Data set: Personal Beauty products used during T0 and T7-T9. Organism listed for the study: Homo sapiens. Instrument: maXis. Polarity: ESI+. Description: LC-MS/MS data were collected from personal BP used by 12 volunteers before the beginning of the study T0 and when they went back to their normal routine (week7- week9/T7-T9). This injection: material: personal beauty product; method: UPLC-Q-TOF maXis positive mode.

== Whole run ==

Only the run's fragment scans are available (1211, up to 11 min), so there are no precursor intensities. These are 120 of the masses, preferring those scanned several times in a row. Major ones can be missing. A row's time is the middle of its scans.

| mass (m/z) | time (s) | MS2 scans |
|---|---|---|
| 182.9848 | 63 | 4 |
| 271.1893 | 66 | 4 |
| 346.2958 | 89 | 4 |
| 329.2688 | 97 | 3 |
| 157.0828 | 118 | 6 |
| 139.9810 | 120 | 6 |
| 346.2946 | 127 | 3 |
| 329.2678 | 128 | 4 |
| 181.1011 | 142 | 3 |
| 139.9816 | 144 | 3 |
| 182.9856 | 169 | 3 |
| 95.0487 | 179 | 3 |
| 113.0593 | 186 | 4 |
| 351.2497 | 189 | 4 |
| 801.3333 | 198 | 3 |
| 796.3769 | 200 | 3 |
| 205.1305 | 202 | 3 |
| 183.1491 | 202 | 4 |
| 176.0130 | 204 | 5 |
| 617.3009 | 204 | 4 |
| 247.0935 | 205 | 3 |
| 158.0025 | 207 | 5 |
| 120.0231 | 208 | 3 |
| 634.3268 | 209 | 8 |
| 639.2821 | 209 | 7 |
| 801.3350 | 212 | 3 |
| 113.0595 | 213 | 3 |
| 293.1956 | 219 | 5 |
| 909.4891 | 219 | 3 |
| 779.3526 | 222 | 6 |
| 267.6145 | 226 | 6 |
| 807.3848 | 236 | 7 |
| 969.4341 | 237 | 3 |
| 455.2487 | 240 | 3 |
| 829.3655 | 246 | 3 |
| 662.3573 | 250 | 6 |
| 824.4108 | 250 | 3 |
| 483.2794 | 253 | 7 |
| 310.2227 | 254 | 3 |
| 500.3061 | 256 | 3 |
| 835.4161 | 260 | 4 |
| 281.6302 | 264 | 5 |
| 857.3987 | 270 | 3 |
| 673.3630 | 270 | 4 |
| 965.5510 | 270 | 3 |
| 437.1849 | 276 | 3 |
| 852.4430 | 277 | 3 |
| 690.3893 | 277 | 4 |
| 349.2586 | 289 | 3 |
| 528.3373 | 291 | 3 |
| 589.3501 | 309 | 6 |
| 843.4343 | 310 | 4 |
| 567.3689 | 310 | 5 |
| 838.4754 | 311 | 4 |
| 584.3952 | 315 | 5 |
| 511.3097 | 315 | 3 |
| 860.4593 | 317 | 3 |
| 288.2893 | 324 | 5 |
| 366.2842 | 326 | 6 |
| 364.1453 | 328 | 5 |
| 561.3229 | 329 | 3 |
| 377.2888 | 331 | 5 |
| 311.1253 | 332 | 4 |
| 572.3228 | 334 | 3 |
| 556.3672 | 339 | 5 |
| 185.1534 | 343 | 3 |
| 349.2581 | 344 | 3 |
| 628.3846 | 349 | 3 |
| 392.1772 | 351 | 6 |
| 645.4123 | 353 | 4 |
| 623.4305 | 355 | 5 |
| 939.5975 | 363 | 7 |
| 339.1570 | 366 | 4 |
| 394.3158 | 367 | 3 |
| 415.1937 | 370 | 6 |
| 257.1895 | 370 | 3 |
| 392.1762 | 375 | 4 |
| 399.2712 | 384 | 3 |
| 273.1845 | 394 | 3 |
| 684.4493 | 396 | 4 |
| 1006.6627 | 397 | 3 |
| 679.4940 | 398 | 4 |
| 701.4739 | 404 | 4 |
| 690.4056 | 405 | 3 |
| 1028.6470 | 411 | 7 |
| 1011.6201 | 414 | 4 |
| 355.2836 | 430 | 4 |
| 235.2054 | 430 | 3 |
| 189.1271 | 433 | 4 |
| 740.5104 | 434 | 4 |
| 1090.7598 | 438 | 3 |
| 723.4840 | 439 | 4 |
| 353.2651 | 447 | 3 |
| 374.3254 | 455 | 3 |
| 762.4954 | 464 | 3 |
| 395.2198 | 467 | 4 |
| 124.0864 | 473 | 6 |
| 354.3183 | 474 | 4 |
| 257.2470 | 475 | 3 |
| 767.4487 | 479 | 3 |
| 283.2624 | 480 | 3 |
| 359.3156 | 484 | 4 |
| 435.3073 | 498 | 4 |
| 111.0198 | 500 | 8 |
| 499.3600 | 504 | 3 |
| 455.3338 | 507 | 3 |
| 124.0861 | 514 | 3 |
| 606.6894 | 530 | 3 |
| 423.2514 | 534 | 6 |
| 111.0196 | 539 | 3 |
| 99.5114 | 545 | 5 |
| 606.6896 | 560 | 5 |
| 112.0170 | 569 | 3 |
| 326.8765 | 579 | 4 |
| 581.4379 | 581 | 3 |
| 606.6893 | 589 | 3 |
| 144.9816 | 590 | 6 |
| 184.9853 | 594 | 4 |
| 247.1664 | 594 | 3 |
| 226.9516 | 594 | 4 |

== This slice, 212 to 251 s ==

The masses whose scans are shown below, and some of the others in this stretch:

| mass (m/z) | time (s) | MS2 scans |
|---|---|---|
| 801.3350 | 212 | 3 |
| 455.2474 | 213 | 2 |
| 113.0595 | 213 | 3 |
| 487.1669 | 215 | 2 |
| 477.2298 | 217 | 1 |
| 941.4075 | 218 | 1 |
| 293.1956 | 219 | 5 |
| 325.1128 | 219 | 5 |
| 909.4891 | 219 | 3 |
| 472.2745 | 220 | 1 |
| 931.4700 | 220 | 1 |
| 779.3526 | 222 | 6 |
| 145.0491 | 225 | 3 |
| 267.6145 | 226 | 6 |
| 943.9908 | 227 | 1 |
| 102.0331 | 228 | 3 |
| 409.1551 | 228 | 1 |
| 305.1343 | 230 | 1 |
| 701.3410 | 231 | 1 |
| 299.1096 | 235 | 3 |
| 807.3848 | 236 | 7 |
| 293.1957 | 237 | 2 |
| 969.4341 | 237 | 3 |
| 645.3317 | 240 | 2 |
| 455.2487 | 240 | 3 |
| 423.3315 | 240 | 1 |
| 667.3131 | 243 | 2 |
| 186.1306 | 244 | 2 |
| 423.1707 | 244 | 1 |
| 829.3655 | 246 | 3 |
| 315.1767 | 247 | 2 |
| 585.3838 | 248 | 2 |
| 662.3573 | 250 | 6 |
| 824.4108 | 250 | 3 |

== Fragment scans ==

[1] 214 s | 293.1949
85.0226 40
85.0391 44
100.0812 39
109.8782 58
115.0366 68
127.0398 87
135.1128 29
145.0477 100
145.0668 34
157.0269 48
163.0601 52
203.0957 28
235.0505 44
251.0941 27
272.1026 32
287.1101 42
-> The ion is C14H29O6+. This scan alone may not settle the call. Some main peaks are unassigned, so the spectrum may be mixed.

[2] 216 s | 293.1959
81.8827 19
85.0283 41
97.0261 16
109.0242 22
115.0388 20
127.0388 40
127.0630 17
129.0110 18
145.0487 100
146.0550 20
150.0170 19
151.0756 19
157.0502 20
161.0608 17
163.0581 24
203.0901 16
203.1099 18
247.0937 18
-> C14H29O6+; most likely C14H28O6 as [M+H]+. No structure assigned.

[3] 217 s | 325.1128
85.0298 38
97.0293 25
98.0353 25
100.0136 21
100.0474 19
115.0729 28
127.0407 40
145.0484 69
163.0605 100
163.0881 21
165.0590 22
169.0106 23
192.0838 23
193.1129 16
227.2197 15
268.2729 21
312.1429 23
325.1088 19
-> The ion is C12H21O10+.

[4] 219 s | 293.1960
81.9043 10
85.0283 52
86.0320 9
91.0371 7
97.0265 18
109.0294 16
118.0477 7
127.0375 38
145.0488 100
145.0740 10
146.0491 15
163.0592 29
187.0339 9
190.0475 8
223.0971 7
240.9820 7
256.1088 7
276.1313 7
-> C14H29O6+; most likely C14H28O6 as [M+H]+. No structure assigned. This scan alone may not settle the call.
Peaks: m/z 163.0592 C6H11O5+ | m/z 145.0488 C6H9O4+ | m/z 127.0375 C6H7O3+ | m/z 109.0294 C6H5O2+ | m/z 85.0283 C4H5O2+

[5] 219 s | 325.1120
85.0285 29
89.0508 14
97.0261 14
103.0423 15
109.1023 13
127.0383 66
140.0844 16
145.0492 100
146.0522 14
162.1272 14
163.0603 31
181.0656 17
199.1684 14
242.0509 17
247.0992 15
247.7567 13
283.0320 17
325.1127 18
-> The ion is C12H21O10+.

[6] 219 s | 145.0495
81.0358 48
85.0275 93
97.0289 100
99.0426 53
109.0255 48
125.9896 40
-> The ion is C6H9O4+.
Peaks: m/z 99.0426 C5H7O2+ loss of CH2O2 | m/z 97.0289 C5H5O2+ loss of CH4O2 | m/z 85.0275 C4H5O2+ loss of C2H4O2

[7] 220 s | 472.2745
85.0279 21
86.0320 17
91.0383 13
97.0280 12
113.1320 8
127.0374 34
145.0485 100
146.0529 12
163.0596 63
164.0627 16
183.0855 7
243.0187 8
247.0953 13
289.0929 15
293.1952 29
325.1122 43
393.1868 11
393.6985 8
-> Tentative composition C20H42NO11+.
Peaks: m/z 293.1952 C14H29O6+ | m/z 247.0953 C14H15O4+ | m/z 183.0855 C6H15O6+ | m/z 163.0596 C6H11O5+ | m/z 145.0485 C6H9O4+ | m/z 127.0374 C6H7O3+ | m/z 113.1320 C8H17+ | m/z 97.0280 C5H5O2+ | m/z 91.0383 C3H7O3+ | m/z 85.0279 C4H5O2+
Structure candidates for C20H38O11 [M+NH4]+, most likely first: 0.19 CCCCCCCCOC1OC(CO)C(OC2OC(CO)C(O)C(O)C2O)C(O)C1O | 0.06 CCCCCCCCOCC1OC(OC2OC(CO)C(O)C(O)C2O)C(O)C(O)C1O | 0.04 CCCCCCCCOC1OC(CO)C(O)C(O)C1OC1OC(CO)C(O)C(O)C1O | 0.03 CCCCCCCCOC1OC(C(O)CO)C(O)C1OC1OC(C(O)CO)C(O)C1O | 0.68 none of these

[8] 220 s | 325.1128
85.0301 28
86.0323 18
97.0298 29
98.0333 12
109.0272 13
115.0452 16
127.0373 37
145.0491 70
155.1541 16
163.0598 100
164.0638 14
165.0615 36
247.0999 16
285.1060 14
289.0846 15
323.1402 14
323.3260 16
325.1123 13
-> The ion is C12H21O10+.

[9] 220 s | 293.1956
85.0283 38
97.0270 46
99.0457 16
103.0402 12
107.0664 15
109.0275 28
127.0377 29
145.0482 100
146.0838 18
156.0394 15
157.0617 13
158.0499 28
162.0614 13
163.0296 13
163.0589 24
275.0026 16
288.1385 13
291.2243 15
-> C14H29O6+; most likely C14H28O6 as [M+H]+. No structure assigned.
Peaks: m/z 163.0589 C6H11O5+ | m/z 145.0482 C6H9O4+ | m/z 127.0377 C6H7O3+ | m/z 109.0275 C6H5O2+ | m/z 103.0402 C4H7O3+ | m/z 97.0270 C5H5O2+ | m/z 85.0283 C4H5O2+

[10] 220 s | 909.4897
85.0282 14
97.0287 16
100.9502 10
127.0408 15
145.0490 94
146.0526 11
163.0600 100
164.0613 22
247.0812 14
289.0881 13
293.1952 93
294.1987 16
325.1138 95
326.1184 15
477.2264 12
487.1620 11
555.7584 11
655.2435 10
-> By mass alone: 85.0282 C4H5O2+.

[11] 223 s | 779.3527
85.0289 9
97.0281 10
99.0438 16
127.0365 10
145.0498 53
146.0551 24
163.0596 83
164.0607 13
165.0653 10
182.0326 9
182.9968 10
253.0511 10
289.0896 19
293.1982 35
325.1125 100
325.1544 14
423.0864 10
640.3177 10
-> Tentative composition C32H59O21+.
Peaks: m/z 423.0864 C26H15O6+ | m/z 325.1125 C12H21O10+ | m/z 293.1982 C14H29O6+ | m/z 289.0896 C12H17O8+ | m/z 253.0511 C15H9O4+ | m/z 163.0596 C6H11O5+ | m/z 145.0498 C6H9O4+ | m/z 99.0438 C5H7O2+ | m/z 97.0281 C5H5O2+ | m/z 85.0289 C4H5O2+

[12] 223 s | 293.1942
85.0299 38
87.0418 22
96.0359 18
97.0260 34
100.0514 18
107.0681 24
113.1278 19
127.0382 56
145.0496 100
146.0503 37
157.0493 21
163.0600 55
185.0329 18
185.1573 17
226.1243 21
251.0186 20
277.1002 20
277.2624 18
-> The ion is C14H29O6+. This scan alone may not settle the call. Some main peaks are unassigned, so the spectrum may be mixed.

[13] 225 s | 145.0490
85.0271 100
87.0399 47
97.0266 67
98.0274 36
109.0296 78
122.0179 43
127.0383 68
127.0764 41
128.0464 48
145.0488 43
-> The ion is C6H9O4+. This scan alone may not settle the call.
Peaks: m/z 145.0488 C6H9O4+ precursor | m/z 127.0383 C6H7O3+ loss of H2O | m/z 109.0296 C6H5O2+ loss of 2 H2O | m/z 85.0271 C4H5O2+ loss of C2H4O2

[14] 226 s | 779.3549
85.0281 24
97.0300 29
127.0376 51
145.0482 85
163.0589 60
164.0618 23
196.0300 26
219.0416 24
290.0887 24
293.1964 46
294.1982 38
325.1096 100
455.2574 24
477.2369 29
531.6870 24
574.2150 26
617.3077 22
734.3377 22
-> Tentative composition C32H59O21+.
Peaks: m/z 477.2369 C22H37O11+ | m/z 325.1096 C19H17O5+ | m/z 293.1964 C14H29O6+ | m/z 163.0589 C6H11O5+ | m/z 145.0482 C6H9O4+ | m/z 127.0376 C6H7O3+ | m/z 85.0281 C4H5O2+

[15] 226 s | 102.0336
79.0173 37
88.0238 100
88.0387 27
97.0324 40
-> Tentative composition C7H4N+. Another ion of the same compound would help confirm this. Some main peaks are unassigned, so the spectrum may be mixed.

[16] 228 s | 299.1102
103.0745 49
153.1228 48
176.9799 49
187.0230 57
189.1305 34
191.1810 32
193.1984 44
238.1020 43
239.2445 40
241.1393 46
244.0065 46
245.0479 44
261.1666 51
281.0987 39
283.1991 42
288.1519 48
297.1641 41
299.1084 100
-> The ion is C12H20NaO7+. This scan alone may not settle the call. Some main peaks are unassigned, so the spectrum may be mixed.

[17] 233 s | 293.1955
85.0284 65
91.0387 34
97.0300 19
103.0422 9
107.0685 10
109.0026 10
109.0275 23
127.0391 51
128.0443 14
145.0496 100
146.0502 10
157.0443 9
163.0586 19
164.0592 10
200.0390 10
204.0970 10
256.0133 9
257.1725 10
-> Tentatively Octyl beta-D-glucopyranoside, CCCCCCCCOC1OC(CO)C(O)C(O)C1O or a related isomer (C14H28O6, [M+H]+).
Peaks: m/z 257.1725 C14H25O4+ loss of 2 H2O | m/z 163.0586 C6H11O5+ | m/z 145.0496 C6H9O4+ | m/z 127.0391 C6H7O3+ | m/z 109.0275 C6H5O2+ | m/z 91.0387 C3H7O3+ | m/z 85.0284 C4H5O2+

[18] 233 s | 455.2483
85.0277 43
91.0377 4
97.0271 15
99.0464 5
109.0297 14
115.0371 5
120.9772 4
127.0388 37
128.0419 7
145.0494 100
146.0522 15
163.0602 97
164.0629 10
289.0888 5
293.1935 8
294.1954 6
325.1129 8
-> C20H39O11+; most likely C20H38O11 as [M+H]+. No structure assigned. Class: Fatty Acyls.
Peaks: m/z 325.1129 C12H21O10+ | m/z 293.1935 C14H29O6+ | m/z 163.0602 C6H11O5+ | m/z 145.0494 C6H9O4+ | m/z 127.0388 C6H7O3+ | m/z 109.0297 C6H5O2+ | m/z 97.0271 C5H5O2+ | m/z 91.0377 C3H7O3+ | m/z 85.0277 C4H5O2+

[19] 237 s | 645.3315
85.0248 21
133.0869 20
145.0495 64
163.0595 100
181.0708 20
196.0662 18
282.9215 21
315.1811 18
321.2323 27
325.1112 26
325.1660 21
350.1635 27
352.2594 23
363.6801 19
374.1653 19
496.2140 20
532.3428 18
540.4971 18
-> Tentative composition C28H53O16+.
Peaks: m/z 325.1660 C17H25O6+ | m/z 325.1112 C12H21O10+ | m/z 315.1811 C16H27O6+ | m/z 181.0708 C6H13O6+ | m/z 163.0595 C6H11O5+ | m/z 145.0495 C6H9O4+ | m/z 133.0869 C6H13O3+

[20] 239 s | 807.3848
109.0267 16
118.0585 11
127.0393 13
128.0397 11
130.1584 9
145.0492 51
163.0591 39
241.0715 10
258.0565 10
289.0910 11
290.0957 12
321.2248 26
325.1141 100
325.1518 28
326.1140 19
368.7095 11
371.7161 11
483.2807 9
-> [M+H]+ of C34H62O21; probably CCCCCCCCCCOC1OC(CO)C(OC2OC(CO)C(OC3OC(CO)C(OC4OC(CO)C(O)C(O)C4O)C(O)C3O)C(O)C2O)C(O)C1O or a near isomer.
Peaks: m/z 483.2807 C22H43O11+ | m/z 325.1518 C13H25O9+ | m/z 325.1141 C12H21O10+ | m/z 321.2248 C16H33O6+ | m/z 289.0910 C12H17O8+ | m/z 241.0715 C11H13O6+ | m/z 163.0591 C6H11O5+ | m/z 145.0492 C6H9O4+ | m/z 127.0393 C6H7O3+

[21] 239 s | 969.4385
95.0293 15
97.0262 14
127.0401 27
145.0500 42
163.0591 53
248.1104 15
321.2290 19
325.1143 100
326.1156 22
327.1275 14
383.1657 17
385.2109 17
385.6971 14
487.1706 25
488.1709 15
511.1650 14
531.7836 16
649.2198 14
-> No confident match or formula.

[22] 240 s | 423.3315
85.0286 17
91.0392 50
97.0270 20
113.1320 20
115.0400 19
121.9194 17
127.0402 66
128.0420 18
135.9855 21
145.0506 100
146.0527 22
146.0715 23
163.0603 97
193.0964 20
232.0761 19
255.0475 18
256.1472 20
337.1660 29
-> By mass alone: 113.1320 C8H17+, 91.0392 C3H7O3+, 85.0286 C4H5O2+.

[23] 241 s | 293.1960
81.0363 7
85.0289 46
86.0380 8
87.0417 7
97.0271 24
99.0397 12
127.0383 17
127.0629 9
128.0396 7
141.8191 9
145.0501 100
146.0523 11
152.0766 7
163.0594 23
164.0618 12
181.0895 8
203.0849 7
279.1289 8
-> C14H29O6+; most likely C14H28O6 as [M+H]+. No structure assigned. This scan alone may not settle the call.
Peaks: m/z 163.0594 C6H11O5+ | m/z 145.0501 C6H9O4+ | m/z 127.0383 C6H7O3+ | m/z 97.0271 C5H5O2+ | m/z 85.0289 C4H5O2+

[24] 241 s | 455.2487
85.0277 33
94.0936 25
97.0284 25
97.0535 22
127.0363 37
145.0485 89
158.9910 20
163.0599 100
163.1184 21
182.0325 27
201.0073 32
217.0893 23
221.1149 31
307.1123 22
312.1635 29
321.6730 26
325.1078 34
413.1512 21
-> The ion is C20H39O11+. This scan alone may not settle the call. Some main peaks are unassigned, so the spectrum may be mixed.

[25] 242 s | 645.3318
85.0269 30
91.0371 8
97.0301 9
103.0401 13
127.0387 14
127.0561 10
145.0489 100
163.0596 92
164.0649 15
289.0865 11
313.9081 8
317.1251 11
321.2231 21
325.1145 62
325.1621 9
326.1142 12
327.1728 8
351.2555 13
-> Tentative composition C28H53O16+.
Peaks: m/z 351.2555 C21H35O4+ | m/z 327.1728 C24H23O+ | m/z 325.1621 C17H25O6+ | m/z 325.1145 C12H21O10+ | m/z 321.2231 C23H29O+ | m/z 317.1251 C14H21O8+ | m/z 289.0865 C19H13O3+ | m/z 163.0596 C6H11O5+ | m/z 145.0489 C6H9O4+ | m/z 127.0387 C6H7O3+ | m/z 103.0401 C4H7O3+ | m/z 85.0269 C4H5O2+
Structure candidates for C28H52O16 [M+H]+, most likely first: 0.18 CC(C)(C)C(C)(OC1OC(CO)C(O)C(OC2OC(CO)C(O)C(O)C2O)C1OC1OC(CO)C(O)C(O)C1O)C(C)(C)C | 0.05 CCCCCCCCCCOC1OC(CO)C(OC2OC(CO)C(OC3OC(CO)C(O)C(O)C3O)C(O)C2O)C(O)C1O | 0.77 none of these

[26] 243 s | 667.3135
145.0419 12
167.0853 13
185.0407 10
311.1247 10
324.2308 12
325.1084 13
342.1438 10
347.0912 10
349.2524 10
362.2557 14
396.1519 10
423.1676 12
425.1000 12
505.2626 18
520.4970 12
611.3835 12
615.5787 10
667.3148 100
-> Tentative composition C28H52NaO16+. Another ion of the same compound would help confirm this.
Peaks: m/z 667.3148 C28H52NaO16+ precursor | m/z 505.2626 C22H42NaO11+ | m/z 423.1676 C14H31O14+ | m/z 185.0407 C6H10NaO5+ | m/z 167.0853 C13H11+

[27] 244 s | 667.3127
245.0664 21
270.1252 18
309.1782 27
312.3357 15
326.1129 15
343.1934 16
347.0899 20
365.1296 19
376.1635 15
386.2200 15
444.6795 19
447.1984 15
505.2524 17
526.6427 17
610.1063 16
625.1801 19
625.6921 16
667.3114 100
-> Tentative composition C28H52NaO16+. Another ion of the same compound would help confirm this.

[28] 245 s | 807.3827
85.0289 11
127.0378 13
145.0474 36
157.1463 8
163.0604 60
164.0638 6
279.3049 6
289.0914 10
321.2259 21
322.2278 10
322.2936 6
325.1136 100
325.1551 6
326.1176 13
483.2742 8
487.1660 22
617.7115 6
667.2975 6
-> [M+H]+ of C34H62O21; probably CCCCCCCCCCOC1OC(CO)C(OC2OC(CO)C(OC3OC(CO)C(OC4OC(CO)C(O)C(O)C4O)C(O)C3O)C(O)C2O)C(O)C1O or a near isomer.
Peaks: m/z 667.2975 C26H51O19+ | m/z 487.1660 C18H31O15+ | m/z 325.1136 C12H21O10+ | m/z 321.2259 C16H33O6+ | m/z 289.0914 C12H17O8+ | m/z 279.3049 C20H39+ | m/z 163.0604 C6H11O5+ | m/z 127.0378 C6H7O3+ | m/z 85.0289 C4H5O2+

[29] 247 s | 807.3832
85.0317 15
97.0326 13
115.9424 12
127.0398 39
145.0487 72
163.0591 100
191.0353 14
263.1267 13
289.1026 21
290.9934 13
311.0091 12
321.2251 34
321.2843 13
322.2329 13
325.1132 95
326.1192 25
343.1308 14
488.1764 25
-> Tentative composition C34H63O21+.
Peaks: m/z 343.1308 C23H19O3+ | m/z 325.1132 C12H21O10+ | m/z 321.2251 C16H33O6+ | m/z 289.1026 C23H13+ | m/z 263.1267 C15H19O4+ | m/z 191.0353 C10H7O4+ | m/z 163.0591 C6H11O5+ | m/z 145.0487 C6H9O4+ | m/z 127.0398 C6H7O3+
Structure candidates for C34H62O21 [M+H]+, most likely first: 0.44 CCCCCCCCCCOC1OC(CO)C(OC2OC(CO)C(OC3OC(CO)C(OC4OC(CO)C(O)C(O)C4O)C(O)C3O)C(O)C2O)C(O)C1O | 0.56 none of these

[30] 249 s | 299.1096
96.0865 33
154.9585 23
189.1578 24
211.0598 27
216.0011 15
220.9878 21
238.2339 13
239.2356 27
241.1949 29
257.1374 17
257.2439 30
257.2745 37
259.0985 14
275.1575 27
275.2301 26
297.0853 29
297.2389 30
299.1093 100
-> The ion is C12H20NaO7+. Another ion of the same compound would help confirm this. Some main peaks are unassigned, so the spectrum may be mixed.

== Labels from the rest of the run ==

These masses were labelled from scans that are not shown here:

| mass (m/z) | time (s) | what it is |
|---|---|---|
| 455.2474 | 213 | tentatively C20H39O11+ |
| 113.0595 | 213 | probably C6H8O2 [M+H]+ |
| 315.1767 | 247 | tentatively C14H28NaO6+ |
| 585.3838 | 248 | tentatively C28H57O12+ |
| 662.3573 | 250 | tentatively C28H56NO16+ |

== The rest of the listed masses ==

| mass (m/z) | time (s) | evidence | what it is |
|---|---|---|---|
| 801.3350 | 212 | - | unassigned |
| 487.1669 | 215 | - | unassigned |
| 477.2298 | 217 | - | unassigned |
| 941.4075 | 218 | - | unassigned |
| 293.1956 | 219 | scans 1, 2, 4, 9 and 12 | probably C14H28O6 [M+H]+ |
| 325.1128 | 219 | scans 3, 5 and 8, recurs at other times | probably C12H21O10+ (perhaps background, or a peak's tail) |
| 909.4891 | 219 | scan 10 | unassigned |
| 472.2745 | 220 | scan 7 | tentatively C20H42NO11+ |
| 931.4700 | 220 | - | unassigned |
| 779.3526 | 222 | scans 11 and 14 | tentatively C32H59O21+ |
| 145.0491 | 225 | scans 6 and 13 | C6H9O4+ |
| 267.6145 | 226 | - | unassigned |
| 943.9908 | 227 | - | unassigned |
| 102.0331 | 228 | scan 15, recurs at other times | tentatively C7H4N+ (the spectrum may be mixed) (perhaps background, or a peak's tail) |
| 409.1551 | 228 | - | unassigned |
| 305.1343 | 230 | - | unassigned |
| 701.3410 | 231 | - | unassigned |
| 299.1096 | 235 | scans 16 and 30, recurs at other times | probably C12H20NaO7+ (the spectrum may be mixed) (perhaps background, or a peak's tail) |
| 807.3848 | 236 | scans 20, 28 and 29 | likely CCCCCCCCCCOC1OC(CO)C(OC2OC(CO)C(OC3OC(CO)C(OC4OC(CO)C(O)C(O)C4O)C(O)C3O)C(O)C2O)C(O)C1O or an isomer, C34H62O21 [M+H]+ |
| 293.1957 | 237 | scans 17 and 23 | tentatively Octyl beta-D-glucopyranoside or an isomer, C14H28O6 [M+H]+, usually a lab contaminant |
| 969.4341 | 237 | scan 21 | unassigned |
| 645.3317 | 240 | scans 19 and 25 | tentatively C28H53O16+ |
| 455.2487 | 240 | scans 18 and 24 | probably C20H38O11 [M+H]+ |
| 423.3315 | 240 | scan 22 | unassigned |
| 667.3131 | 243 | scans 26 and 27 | tentatively C28H52NaO16+ |
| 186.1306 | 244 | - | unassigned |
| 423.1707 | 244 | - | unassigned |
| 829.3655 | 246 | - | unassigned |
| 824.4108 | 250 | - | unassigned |